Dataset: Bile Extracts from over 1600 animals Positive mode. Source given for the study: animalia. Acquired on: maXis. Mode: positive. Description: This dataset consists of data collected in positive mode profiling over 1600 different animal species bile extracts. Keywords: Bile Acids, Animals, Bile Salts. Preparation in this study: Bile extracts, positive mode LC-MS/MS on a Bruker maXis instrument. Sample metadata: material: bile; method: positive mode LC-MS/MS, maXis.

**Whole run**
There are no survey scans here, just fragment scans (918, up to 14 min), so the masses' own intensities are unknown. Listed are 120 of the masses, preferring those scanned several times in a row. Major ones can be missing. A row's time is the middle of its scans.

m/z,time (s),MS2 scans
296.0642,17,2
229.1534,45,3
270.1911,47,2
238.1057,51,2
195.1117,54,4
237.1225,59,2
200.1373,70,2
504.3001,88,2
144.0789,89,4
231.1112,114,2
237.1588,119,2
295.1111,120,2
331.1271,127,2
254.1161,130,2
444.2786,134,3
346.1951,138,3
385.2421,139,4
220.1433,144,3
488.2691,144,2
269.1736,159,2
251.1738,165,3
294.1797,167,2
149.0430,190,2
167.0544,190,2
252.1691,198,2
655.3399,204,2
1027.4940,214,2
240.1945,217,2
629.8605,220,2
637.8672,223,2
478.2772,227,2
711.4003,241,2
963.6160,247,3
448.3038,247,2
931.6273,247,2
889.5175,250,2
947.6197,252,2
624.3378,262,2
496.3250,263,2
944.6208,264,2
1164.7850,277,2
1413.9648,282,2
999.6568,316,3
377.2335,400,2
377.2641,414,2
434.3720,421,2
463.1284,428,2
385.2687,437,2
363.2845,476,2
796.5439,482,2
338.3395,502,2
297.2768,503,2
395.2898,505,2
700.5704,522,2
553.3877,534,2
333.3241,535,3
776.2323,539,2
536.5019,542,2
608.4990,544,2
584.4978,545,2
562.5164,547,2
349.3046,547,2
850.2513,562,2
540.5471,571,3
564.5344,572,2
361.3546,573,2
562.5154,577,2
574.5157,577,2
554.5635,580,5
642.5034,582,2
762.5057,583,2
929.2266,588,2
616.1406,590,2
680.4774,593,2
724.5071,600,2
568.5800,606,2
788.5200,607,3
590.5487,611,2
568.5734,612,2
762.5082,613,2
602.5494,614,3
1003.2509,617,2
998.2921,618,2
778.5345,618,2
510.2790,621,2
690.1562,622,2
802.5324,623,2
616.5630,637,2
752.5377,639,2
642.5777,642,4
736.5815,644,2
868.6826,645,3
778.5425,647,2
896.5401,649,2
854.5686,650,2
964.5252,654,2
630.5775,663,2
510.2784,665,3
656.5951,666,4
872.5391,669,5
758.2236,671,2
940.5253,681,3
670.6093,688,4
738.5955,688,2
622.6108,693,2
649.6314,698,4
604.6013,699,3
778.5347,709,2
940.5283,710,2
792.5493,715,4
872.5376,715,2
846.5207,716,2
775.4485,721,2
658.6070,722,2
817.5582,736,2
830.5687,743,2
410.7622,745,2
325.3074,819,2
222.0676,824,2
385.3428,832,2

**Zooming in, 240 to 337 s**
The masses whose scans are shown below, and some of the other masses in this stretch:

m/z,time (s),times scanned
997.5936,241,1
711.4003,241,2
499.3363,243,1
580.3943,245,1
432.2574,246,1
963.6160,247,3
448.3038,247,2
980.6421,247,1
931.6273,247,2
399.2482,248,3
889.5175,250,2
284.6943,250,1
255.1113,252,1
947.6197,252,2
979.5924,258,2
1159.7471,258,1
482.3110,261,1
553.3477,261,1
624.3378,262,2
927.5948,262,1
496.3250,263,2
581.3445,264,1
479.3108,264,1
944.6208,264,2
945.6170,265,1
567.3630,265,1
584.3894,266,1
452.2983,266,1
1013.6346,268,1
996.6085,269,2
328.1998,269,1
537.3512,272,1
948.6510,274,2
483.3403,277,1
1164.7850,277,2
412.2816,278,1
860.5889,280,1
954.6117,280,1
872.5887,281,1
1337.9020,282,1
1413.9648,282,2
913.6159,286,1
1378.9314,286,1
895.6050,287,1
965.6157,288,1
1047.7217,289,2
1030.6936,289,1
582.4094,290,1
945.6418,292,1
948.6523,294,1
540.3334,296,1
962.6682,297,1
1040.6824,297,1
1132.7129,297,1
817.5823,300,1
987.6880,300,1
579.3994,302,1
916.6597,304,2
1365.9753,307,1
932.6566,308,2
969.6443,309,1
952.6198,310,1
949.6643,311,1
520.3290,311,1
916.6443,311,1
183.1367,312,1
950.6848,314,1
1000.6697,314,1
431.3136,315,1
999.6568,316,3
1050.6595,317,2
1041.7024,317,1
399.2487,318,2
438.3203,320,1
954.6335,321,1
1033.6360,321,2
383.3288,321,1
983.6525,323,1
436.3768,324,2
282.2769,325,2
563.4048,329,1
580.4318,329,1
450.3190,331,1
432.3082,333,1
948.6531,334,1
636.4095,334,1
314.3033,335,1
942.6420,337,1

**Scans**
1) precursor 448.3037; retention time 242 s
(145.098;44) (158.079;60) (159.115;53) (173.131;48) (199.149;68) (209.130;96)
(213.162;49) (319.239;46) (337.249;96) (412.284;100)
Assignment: The ion is C26H42NO5+.
Peaks:
  412.284 = C26H38NO3+ (loss of 2 H2O)
  337.249 = C24H33O+
  319.239 = C24H31+
  213.162 = C16H21+
  209.130 = C16H17+
  173.131 = C13H17+
  159.115 = C12H15+
  158.079 = C7H12NO3+

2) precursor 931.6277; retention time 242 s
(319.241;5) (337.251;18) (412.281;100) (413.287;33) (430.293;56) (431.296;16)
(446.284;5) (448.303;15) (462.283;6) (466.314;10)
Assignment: The ion is C52H87N2O12+.
Peaks:
  466.314 = C26H44NO6+
  448.303 = C26H42NO5+
  430.293 = C26H40NO4+
  412.281 = C26H38NO3+
  337.251 = C24H33O+
  319.241 = C24H31+

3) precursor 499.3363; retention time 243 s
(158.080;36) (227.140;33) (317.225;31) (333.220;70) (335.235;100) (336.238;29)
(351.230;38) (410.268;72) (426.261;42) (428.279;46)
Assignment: Likely formula C26H43NO7 ([M+NH4]+, ion C26H47N2O7+).
Peaks:
  410.268 = C26H36NO3+
  351.230 = C24H31O2+
  335.235 = C24H31O+
  227.140 = C16H19O+
  158.080 = C7H12NO3+

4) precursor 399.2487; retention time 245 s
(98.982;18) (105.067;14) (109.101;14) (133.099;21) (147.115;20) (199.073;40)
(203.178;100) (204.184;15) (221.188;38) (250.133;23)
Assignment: Tentatively Tri(butoxyethyl)phosphate, CCCCOCCOP(=O)(OCCOCCCC)OCCOCCCC (C18H39O7P, [M+H]+). Class: Organic phosphoric acids and derivatives. This scan alone may not settle the call.
Possible structures for C18H39O7P [M+H]+ (probability):
  Tri(butoxyethyl)phosphate, CCCCOCCOP(=O)(OCCOCCCC)OCCOCCCC 55%
  tris[1-(2-methylpropoxy)ethyl] phosphate, CC(C)COC(C)OP(=O)(OC(C)OCC(C)C)OC(C)OCC(C)C 9%
  not listed 36%
Peaks:
  221.188 = C15H25O+
  203.178 = C15H23+
  147.115 = C11H15+
  133.099 = C10H13+

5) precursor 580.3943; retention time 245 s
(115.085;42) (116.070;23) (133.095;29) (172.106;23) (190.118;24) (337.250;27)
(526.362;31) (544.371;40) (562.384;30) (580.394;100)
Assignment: Likely formula C31H53N3O7 ([M+H]+, ion C31H54N3O7+). Class: Steroids and steroid derivatives.
Possible structures for C31H53N3O7 [M+H]+ (probability):
  CC(CCC(=O)NCC(=O)NC(CCCN)C(=O)O)C1CCC2C3C(O)CC4CC(O)CCC4(C)C3CC(O)C12C (in silico) 22%
  not listed 78%
Peaks:
  580.394 = precursor
  544.371 = C31H50N3O5+ (loss of 2 H2O)
  526.362 = C31H48N3O4+ (loss of 3 H2O)
  190.118 = C7H16N3O3+
  172.106 = C7H14N3O2+
  133.095 = C5H13N2O2+
  116.070 = C5H10NO2+
  115.085 = C5H11N2O+

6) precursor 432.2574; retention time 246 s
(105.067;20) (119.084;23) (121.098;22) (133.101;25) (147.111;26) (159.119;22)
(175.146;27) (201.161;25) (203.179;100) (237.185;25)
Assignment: Best ion formula, uncertain: C21H38NO8+.

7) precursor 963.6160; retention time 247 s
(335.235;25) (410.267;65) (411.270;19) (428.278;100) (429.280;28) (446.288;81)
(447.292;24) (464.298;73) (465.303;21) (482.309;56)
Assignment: Comes out with scan 3, and the two masses fit one molecule, C26H43NO7, as [M+NH4]+ there and [2M+H]+ here. So this ion is probably C52H87N2O14+.
Peaks:
  464.298 = C26H42NO6+
  446.288 = C26H40NO5+
  410.267 = C26H36NO3+
  335.235 = C24H31O+

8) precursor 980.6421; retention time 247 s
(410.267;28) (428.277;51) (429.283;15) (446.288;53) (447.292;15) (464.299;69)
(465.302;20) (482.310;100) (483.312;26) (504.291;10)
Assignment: Likely formula C26H43NO7 ([2M+NH4]+, ion C52H90N3O14+). Another ion of the same compound would help confirm this.
Peaks:
  504.291 = C28H42NO7+
  446.288 = C26H40NO5+
  428.277 = C26H38NO4+
  410.267 = C26H36NO3+

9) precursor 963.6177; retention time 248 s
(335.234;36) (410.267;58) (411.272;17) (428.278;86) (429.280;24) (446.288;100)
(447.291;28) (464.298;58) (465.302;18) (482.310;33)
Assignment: Comes out with scan 3, and together they fit one molecule, C26H43NO7, as [M+NH4]+ there and [2M+H]+ here. The ion is then C52H87N2O14+.
Peaks:
  464.298 = C26H42NO6+
  446.288 = C26H40NO5+
  410.267 = C26H36NO3+
  335.234 = C24H31O+

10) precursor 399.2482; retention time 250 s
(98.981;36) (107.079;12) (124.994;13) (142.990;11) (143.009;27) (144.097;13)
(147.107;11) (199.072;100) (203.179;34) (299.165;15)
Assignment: Tentatively Tri(butoxyethyl)phosphate, CCCCOCCOP(=O)(OCCOCCCC)OCCOCCCC (C18H39O7P, [M+H]+).
Possible structures for C18H39O7P [M+H]+ (probability):
  Tri(butoxyethyl)phosphate, CCCCOCCOP(=O)(OCCOCCCC)OCCOCCCC 60%
  tris[1-(2-methylpropoxy)ethyl] phosphate, CC(C)COC(C)OP(=O)(OC(C)OCC(C)C)OC(C)OCC(C)C 13%
  not listed 27%
Peaks:
  203.179 = C15H23+
  199.072 = C6H16O5P+
  143.009 = C2H8O5P+

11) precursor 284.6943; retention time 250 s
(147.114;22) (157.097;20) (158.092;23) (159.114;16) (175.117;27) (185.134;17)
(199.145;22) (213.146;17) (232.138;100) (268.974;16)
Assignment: Unknown.

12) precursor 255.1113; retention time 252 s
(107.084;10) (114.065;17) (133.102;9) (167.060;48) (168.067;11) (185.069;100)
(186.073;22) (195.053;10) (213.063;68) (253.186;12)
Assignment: Likely formula C15H14N2O2 ([M+H]+, ion C15H15N2O2+).
Possible structures for C15H14N2O2 [M+H]+ (probability):
  propyl 9H-pyrido[3,4-b]indole-3-carboxylate, CCCOC(=O)c1cc2c(cn1)[nH]c1ccccc12 36%
  propyl 9H-pyrido[3,4-b]indole-1-carboxylate, CCCOC(=O)c1nccc2c1[nH]c1ccccc12 30%
  propan-2-yl 9H-pyrido[3,4-b]indole-3-carboxylate, CC(C)OC(=O)c1cc2c(cn1)[nH]c1ccccc12 6%
  not listed 28%
Peaks:
  213.063 = C12H9N2O2+ (loss of C3H6)
  195.053 = C12H7N2O+ (loss of C3H8O)
  185.069 = C11H9N2O+ (loss of C4H6O)
  168.067 = C11H8N2+•
  167.060 = C11H7N2+ (loss of C4H8O2)
  107.084 = C8H11+

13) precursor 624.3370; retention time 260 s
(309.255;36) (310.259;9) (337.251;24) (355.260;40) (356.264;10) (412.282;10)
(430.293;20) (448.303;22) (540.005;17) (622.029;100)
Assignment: Likely formula C32H49NO11 ([M+H]+, ion C32H50NO11+).
Possible structures for C32H49NO11 [M+H]+ (probability):
  CC(CCC(=O)NCC(=O)O)C1CCC2C3CCC4CC(OC(=O)C(O)C(O)C(O)C(O)C=O)CCC4(C)C3CC(=O)C12C (in silico) 15%
  not listed 85%
Peaks:
  448.303 = C26H42NO5+
  430.293 = C26H40NO4+
  412.282 = C26H38NO3+
  355.260 = C24H35O2+
  337.251 = C24H33O+
  309.255 = C23H33+

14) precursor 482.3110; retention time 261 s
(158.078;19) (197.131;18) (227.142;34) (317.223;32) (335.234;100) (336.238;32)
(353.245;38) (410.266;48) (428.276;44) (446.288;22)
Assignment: Likely formula C26H43NO7 ([M+H]+, ion C26H44NO7+).
Possible structures for C26H43NO7 [M+H]+ (probability):
  CC(CCC(=O)NCC(=O)O)C1CCC2C3C(O)CC4C(O)C(O)CCC4(C)C3CC(O)C12C 6%
  CC(CCC(=O)NCC(=O)O)C1CCC2C3C(O)C(O)C4CC(O)CCC4(C)C3CC(O)C12C (in silico) 5%
  CC(CCC(=O)NCC(=O)O)C1CCC2C3C(O)CC4CC(O)CC(O)C4(C)C3CC(O)C12C (in silico) 3%
  not listed 86%
Peaks:
  446.288 = C26H40NO5+ (loss of 2 H2O)
  428.276 = C26H38NO4+ (loss of 3 H2O)
  410.266 = C26H36NO3+
  353.245 = C24H33O2+
  335.234 = C24H31O+
  317.223 = C24H29+
  227.142 = C16H19O+
  197.131 = C15H17+

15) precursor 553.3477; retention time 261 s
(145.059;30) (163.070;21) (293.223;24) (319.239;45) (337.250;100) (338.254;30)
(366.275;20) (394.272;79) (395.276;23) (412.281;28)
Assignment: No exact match. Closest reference: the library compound, CC(CCC(=O)NCC(=O)NCC(=O)O)C1CCC2C3C(O)CC4CC(O)CCC4(C)C3CC(O)C12C ([M+H]+ 523.3378), shifted by +30.0106 (+CH2O). 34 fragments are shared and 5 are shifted. Formula C29H48N2O8, [M+H]+. The link is tentative.
Peaks:
  412.281 = C26H38NO3+
  394.272 = C26H36NO2+
  366.275 = C22H38O4+•
  293.223 = C22H29+
  163.070 = C5H11N2O4+

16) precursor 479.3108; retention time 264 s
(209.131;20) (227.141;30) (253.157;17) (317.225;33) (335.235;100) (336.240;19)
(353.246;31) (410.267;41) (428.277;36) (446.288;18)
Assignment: Unknown.

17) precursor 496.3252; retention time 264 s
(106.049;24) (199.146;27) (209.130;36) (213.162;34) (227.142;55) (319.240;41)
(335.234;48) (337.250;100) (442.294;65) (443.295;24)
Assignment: Tentative: Ser-CA (C27H45NO7, [M+H]+), CC(CCC(=O)NC(CO)C(=O)O)C1CCC2C3C(O)CC4CC(O)CCC4(C)C3CC(O)C12C, or a close isomer.
Peaks:
  442.294 = C27H40NO4+ (loss of 3 H2O)
  337.250 = C24H33O+
  319.240 = C24H31+
  227.142 = C16H19O+
  213.162 = C16H21+
  209.130 = C16H17+
  199.146 = C15H19+
  106.049 = C3H8NO3+

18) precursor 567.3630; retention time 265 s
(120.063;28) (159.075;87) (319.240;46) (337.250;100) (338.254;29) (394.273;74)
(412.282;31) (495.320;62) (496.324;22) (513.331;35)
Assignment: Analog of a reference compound (CC(CCC(=O)NCC(=O)NCC(=O)O)C1CCC2C3C(O)CC4CC(O)CCC4(C)C3CC(O)C12C); mass difference +44.0262, +C2H4O. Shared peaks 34, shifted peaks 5. Likely C30H50N2O8, observed as [M+H]+. The scaffold is a hypothesis.
Peaks:
  513.331 = C30H45N2O5+ (loss of 3 H2O)

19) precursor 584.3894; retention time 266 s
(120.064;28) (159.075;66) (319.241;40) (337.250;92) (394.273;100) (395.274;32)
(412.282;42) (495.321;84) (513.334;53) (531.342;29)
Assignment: Elutes with scan 18, and together they fit one molecule, C30H50N2O8, as [M+H]+ there and [M+NH4]+ here. The ion is then C30H54N3O8+.

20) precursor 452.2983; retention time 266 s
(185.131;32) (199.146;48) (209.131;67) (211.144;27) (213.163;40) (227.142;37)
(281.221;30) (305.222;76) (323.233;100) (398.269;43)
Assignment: Tentatively CC(CC(=O)NCC(=O)O)C1CCC2C3C(O)CC4CC(O)CCC4(C)C3CC(O)C12C or a related isomer (C25H41NO6, [M+H]+).
Peaks:
  323.233 = C23H31O+
  305.222 = C23H29+
  227.142 = C16H19O+
  213.163 = C16H21+
  209.131 = C16H17+
  199.146 = C15H19+
  185.131 = C14H17+

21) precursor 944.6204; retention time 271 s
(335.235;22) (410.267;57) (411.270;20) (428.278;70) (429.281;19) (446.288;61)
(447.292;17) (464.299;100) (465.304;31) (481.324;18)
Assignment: Best ion formula, uncertain: C52H86N3O12+. Another ion of the same compound would help confirm this.
Peaks:
  428.278 = C26H38NO4+
  410.267 = C26H36NO3+
  335.235 = C24H31O+

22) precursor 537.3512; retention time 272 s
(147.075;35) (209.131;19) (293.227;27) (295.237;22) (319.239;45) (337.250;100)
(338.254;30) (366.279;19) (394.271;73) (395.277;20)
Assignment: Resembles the [M+H]+ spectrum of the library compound (CC(CCC(=O)NCC(=O)NCC(=O)O)C1CCC2C3C(O)CC4CC(O)CCC4(C)C3CC(O)C12C, m/z 523.3378); the precursor differs by +CH2. (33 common, 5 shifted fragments) Likely C29H48N2O7, observed as [M+H]+. Suggests one more CH2 (methylated form or homolog).
Peaks:
  394.271 = C26H36NO2+
  295.237 = C17H31N2O2+
  209.131 = C16H17+
  147.075 = C5H11N2O3+

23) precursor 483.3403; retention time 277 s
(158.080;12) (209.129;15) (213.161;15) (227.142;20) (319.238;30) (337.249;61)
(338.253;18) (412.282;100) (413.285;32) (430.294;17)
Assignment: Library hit: glycocholic acid; C26H43NO6; [M+NH4]+; CC(CCC(=O)NCC(=O)O)C1CCC2C3C(O)CC4CC(O)CCC4(C)C3CC(O)C12C.
Peaks:
  430.294 = C26H40NO4+ (loss of 2 H2O + NH3)
  412.282 = C26H38NO3+
  337.249 = C24H33O+
  319.238 = C24H31+
  227.142 = C16H19O+
  213.161 = C16H21+
  209.129 = C16H17+
  158.080 = C7H12NO3+

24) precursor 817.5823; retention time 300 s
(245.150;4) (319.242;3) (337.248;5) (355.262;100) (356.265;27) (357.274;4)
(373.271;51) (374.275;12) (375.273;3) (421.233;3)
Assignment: The ion is C48H81O10+.
Peaks:
  373.271 = C24H37O3+
  355.262 = C24H35O2+
  337.248 = C24H33O+

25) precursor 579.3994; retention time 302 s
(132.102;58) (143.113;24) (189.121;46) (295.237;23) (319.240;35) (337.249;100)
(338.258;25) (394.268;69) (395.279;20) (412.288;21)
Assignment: Likely formula C32H54N2O7 ([M+H]+, ion C32H55N2O7+).

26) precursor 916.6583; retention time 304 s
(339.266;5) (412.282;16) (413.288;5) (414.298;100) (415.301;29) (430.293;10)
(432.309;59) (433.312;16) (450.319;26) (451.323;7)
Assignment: The ion is C52H90N3O10+. Another ion of the same compound would help confirm this.
Peaks:
  450.319 = C26H44NO5+
  432.309 = C26H42NO4+
  414.298 = C26H40NO3+
  412.282 = C26H38NO3+
  339.266 = C24H35O+

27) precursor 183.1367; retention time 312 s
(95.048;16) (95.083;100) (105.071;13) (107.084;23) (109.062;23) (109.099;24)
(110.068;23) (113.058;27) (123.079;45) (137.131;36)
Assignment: Likely formula C11H18O2 ([M+H]+, ion C11H19O2+). Some main peaks are unassigned, so the spectrum may be mixed.

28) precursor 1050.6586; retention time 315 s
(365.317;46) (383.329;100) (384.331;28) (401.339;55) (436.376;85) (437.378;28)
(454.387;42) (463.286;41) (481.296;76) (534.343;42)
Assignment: Likely formula C27H48O7S ([2M+NH4]+, ion C54H100NO14S2+). Class: Steroids and steroid derivatives. Another ion of the same compound would help confirm this.
Peaks:
  454.387 = C27H52NO4+
  436.376 = C27H50NO3+
  365.317 = C27H41+

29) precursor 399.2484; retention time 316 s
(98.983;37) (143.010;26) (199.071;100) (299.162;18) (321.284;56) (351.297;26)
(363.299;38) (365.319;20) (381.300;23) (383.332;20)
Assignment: Tentatively Tri(butoxyethyl)phosphate, CCCCOCCOP(=O)(OCCOCCCC)OCCOCCCC (C18H39O7P, [M+H]+). Some main peaks are unassigned, so the spectrum may be mixed.

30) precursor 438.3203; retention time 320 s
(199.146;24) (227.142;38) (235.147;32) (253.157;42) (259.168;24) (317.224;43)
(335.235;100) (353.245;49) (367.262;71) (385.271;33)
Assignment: Tentatively COC(=O)CCC(C)C1CCC2C3C(=O)CC4CC(O)CCC4(C)C3CC(O)C12C (C25H40O5, [M+NH4]+). Class: Steroids and steroid derivatives.
Possible structures for C25H40O5 [M+NH4]+ (probability):
  COC(=O)CCC(C)C1CCC2C3C(=O)CC4CC(O)CCC4(C)C3CC(O)C12C 53%
  not listed 47%
Peaks:
  385.271 = C25H37O3+ (loss of 2 H2O + NH3)
  367.262 = C25H35O2+
  353.245 = C24H33O2+
  335.235 = C24H31O+
  235.147 = C18H19+
  227.142 = C16H19O+
  199.146 = C15H19+

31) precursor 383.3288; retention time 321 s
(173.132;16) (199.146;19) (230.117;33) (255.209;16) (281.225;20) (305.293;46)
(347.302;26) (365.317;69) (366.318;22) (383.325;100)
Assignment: The ion is C27H43O+.
Possible structures for C27H42O [M+H]+ (probability):
  7-dehydrodesmosterol, CC(C)=CCCC(C)C1CCC2C3=CC=C4CC(O)CCC4(C)C3CCC21C 25%
  5,7,22-Cholestatrien-3beta-ol, CC(C)CC=CC(C)C1CCC2C3=CC=C4CC(O)CCC4(C)C3CCC21C 6%
  C=C(C)CC=CC(C)C1CCC2C3CC=C4CC(O)CCC4(C)C3CCC12C 6%
  CC(C)=CCCC(C)C1CCC2C3=CC=C4CCCC(O)C4(C)C3CCC21C 5%
  zymosterone, CC(C)=CCCC(C)C1CCC2C3=C(CCC21C)C1(C)CCC(=O)CC1CC3 4%
  not listed 54%
Peaks:
  383.325 = precursor
  365.317 = C27H41+ (loss of H2O)
  281.225 = C21H29+
  255.209 = C19H27+
  199.146 = C15H19+

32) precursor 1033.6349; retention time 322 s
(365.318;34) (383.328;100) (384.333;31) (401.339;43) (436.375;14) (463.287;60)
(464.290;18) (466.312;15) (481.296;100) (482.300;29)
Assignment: Appears at about the same time as scan 28, and the two masses fit one molecule, C27H48O7S, as [2M+NH4]+ there and [2M+H]+ here. The ion is then C54H97O14S2+.
Peaks:
  383.328 = C27H43O+

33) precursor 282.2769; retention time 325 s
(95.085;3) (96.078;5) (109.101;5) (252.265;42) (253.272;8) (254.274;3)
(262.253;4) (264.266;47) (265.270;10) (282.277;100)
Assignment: The ion is C18H36NO+. This scan alone may not settle the call.
Peaks:
  282.277 = precursor
  264.266 = C18H34N+ (loss of H2O)
  252.265 = C17H34N+ (loss of CH2O)
  109.101 = C8H13+
  95.085 = C7H11+

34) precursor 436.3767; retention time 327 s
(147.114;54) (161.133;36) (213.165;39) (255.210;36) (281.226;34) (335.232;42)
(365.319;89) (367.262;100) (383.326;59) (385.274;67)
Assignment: The ion is C27H50NO3+. This scan alone may not settle the call. Some main peaks are unassigned, so the spectrum may be mixed.

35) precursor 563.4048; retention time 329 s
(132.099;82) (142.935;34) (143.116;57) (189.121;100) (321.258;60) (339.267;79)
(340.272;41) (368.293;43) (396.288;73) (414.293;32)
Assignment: Likely formula C32H54N2O6 ([M+H]+, ion C32H55N2O6+).

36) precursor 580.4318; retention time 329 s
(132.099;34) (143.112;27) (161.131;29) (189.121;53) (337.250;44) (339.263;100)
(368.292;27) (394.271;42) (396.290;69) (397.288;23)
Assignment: Comes out with scan 35, and the two masses fit one molecule, C32H54N2O6, as [M+H]+ there and [M+NH4]+ here. Going by this scan only: Low-mass fragments fit 161.131 C12H17+.

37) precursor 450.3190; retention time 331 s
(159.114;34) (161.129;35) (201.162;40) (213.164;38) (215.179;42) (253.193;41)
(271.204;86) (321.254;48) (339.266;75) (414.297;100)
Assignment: Likely formula C26H43NO5 ([M+H]+, ion C26H44NO5+).
Possible structures for C26H43NO5 [M+H]+ (probability):
  glycodeoxycholic acid, CC(CCC(=O)NCC(=O)O)C1CCC2C3CCC4CC(O)CCC4(C)C3CC(O)C12C 8%
  Glycoursodeoxycholic acid, CC(CCC(=O)NCC(=O)O)C1CCC2C3C(O)CC4CC(O)CCC4(C)C3CCC12C 4%
  not listed 88%
Peaks:
  414.297 = C26H40NO3+ (loss of 2 H2O)
  339.266 = C24H35O+
  321.254 = C24H33+
  271.204 = C19H27O+
  215.179 = C16H23+
  201.162 = C15H21+

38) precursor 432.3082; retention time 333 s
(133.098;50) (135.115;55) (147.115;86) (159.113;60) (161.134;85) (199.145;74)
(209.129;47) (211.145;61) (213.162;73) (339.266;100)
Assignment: Likely Glycoursodeoxycholic acid, CC(CCC(=O)NCC(=O)O)C1CCC2C3C(O)CC4CC(O)CCC4(C)C3CCC12C or a close isomer (C26H43NO5, [M+H-H2O]+). Class: Steroids and steroid derivatives.
Peaks:
  339.266 = C24H35O+ (loss of C2H7NO3)
  213.162 = C16H21+
  211.145 = C16H19+
  209.129 = C16H17+
  199.145 = C15H19+
  147.115 = C11H15+
  135.115 = C10H15+

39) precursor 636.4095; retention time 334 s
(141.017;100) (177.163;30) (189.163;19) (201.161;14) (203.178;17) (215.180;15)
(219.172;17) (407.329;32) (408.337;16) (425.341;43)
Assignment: Likely formula C35H54O9 ([M+NH4]+, ion C35H58NO9+).
Possible structures for C35H54O9 [M+NH4]+ (probability):
  CC1(C)CCC2C(=O)CC3(C)C(=CCC4C5(C)CCC(OC6OC(C(=O)O)C(O)C(O)C6O)C(C)(CO)C5CCC43C)C2C1 49%
  not listed 51%
Peaks:
  408.337 = C29H44O+•
  407.329 = C29H43O+
  219.172 = C15H23O+
  203.178 = C15H23+
  201.161 = C15H21+
  189.163 = C14H21+
  141.017 = C6H5O4+

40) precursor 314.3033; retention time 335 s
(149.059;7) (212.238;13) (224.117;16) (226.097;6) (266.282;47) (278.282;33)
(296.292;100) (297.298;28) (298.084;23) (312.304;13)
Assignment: Likely formula C19H39NO2 ([M+H]+, ion C19H40NO2+).
Peaks:
  296.292 = C19H38NO+ (loss of H2O)
  278.282 = C19H36N+ (loss of 2 H2O)
  266.282 = C18H36N+ (loss of CH4O2)

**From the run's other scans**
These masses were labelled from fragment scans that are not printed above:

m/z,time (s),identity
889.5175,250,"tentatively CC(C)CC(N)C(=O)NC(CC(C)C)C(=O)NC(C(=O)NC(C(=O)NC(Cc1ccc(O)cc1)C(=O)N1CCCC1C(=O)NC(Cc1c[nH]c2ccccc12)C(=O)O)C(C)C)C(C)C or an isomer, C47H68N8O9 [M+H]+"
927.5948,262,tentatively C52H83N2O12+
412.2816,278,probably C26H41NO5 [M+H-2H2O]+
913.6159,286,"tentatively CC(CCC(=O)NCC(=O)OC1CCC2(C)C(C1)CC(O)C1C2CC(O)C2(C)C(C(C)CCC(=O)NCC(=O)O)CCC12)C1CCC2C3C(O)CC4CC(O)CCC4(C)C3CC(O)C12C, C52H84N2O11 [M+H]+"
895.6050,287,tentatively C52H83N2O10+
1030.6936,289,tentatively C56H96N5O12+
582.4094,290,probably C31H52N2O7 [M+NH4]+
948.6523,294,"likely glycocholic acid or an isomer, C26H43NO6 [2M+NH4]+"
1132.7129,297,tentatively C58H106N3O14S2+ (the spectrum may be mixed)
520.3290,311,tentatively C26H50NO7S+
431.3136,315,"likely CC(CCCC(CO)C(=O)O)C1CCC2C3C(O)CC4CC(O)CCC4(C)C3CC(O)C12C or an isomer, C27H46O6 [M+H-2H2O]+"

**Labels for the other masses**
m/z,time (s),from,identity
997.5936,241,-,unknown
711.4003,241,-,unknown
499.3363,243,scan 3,probably C26H43NO7 [M+NH4]+
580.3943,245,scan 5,probably C31H53N3O7 [M+H]+
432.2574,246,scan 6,tentatively C21H38NO8+
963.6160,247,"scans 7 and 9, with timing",probably [2M+H]+ of the molecule that gives 499.3363 (C26H43NO7)
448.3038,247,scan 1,C26H42NO5+
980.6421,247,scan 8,probably C26H43NO7 [2M+NH4]+
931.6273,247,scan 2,C52H87N2O12+
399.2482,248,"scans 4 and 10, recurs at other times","tentatively Tri(butoxyethyl)phosphate, C18H39O7P [M+H]+, usually a lab contaminant (perhaps background, or a peak's tail)"
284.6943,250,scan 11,unknown
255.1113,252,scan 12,probably C15H14N2O2 [M+H]+
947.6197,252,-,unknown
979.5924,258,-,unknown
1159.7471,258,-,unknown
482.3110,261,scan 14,probably C26H43NO7 [M+H]+
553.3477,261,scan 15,probably C29H48N2O8 [M+H]+
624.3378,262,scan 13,probably C32H49NO11 [M+H]+
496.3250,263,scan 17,"tentatively Ser-CA or an isomer, C27H45NO7 [M+H]+"
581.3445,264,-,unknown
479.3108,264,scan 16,unknown
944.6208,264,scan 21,tentatively C52H86N3O12+
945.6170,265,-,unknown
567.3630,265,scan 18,probably C30H50N2O8 [M+H]+
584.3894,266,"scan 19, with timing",probably [M+NH4]+ of the molecule that gives 567.3630 (C30H50N2O8)
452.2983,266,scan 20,"tentatively CC(CC(=O)NCC(=O)O)C1CCC2C3C(O)CC4CC(O)CCC4(C)C3CC(O)C12C or an isomer, C25H41NO6 [M+H]+"
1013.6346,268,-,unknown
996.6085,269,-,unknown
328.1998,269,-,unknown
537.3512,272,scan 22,probably C29H48N2O7 [M+H]+
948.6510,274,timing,probably [2M+NH4]+ of the molecule that gives 483.3403 (putatively glycocholic acid)
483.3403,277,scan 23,"putatively glycocholic acid, C26H43NO6 [M+NH4]+"
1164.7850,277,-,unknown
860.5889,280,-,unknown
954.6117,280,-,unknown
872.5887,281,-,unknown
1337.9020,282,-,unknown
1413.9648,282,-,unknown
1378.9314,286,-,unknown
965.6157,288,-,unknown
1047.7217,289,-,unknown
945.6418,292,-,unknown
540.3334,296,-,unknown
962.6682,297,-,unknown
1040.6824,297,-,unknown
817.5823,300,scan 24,C48H81O10+
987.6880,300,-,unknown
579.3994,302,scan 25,probably C32H54N2O7 [M+H]+
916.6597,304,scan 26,probably C52H90N3O10+
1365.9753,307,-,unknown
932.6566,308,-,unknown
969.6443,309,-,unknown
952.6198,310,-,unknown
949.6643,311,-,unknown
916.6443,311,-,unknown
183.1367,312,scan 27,probably C11H18O2 [M+H]+ (the spectrum may be mixed)
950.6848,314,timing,probably [2M+NH4]+ of the molecule that gives 431.3136 (C27H46O6)
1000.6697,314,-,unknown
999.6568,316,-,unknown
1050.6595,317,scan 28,probably C27H48O7S [2M+NH4]+
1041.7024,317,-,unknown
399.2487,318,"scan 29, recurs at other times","tentatively Tri(butoxyethyl)phosphate, C18H39O7P [M+H]+ (the spectrum may be mixed), usually a lab contaminant (perhaps background, or a peak's tail)"
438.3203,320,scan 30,"tentatively COC(=O)CCC(C)C1CCC2C3C(=O)CC4CC(O)CCC4(C)C3CC(O)C12C, C25H40O5 [M+NH4]+"
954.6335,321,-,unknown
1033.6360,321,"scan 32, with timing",probably [2M+H]+ of the molecule that gives 1050.6595 (C27H48O7S)
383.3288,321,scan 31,C27H43O+
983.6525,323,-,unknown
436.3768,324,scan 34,probably C27H50NO3+ (the spectrum may be mixed)
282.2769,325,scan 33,probably C18H36NO+
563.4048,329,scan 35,probably C32H54N2O6 [M+H]+
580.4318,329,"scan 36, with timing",probably [M+NH4]+ of the molecule that gives 563.4048 (C32H54N2O6)
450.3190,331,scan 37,probably C26H43NO5 [M+H]+
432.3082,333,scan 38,"likely Glycoursodeoxycholic acid or an isomer, C26H43NO5 [M+H-H2O]+"
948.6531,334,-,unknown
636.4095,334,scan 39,probably C35H54O9 [M+NH4]+
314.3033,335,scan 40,probably C19H39NO2 [M+H]+
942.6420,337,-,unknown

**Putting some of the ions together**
- At 243 s, 2 masses probably come from one molecule, C26H43NO7: 499.3363 [M+NH4]+ and 963.6160 [2M+H]+.
- At 265 s, 2 masses probably come from one molecule, C30H50N2O8: 567.3630 [M+H]+ and 584.3894 [M+NH4]+.
- At 277 s, 2 masses probably come from one molecule, putatively glycocholic acid (C26H43NO6): 483.3403 [M+NH4]+ and 948.6510 [2M+NH4]+.
- At 315 s, 2 masses probably come from one molecule, likely CC(CCCC(CO)C(=O)O)C1CCC2C3C(O)CC4CC(O)CCC4(C)C3CC(O)C12C or an isomer (C27H46O6): 431.3136 [M+H-2H2O]+ and 950.6848 [2M+NH4]+.
- At 317 s, 2 masses probably come from one molecule, C27H48O7S: 1050.6595 [2M+NH4]+ and 1033.6360 [2M+H]+.
- At 329 s, 2 masses probably come from one molecule, C32H54N2O6: 563.4048 [M+H]+ and 580.4318 [M+NH4]+.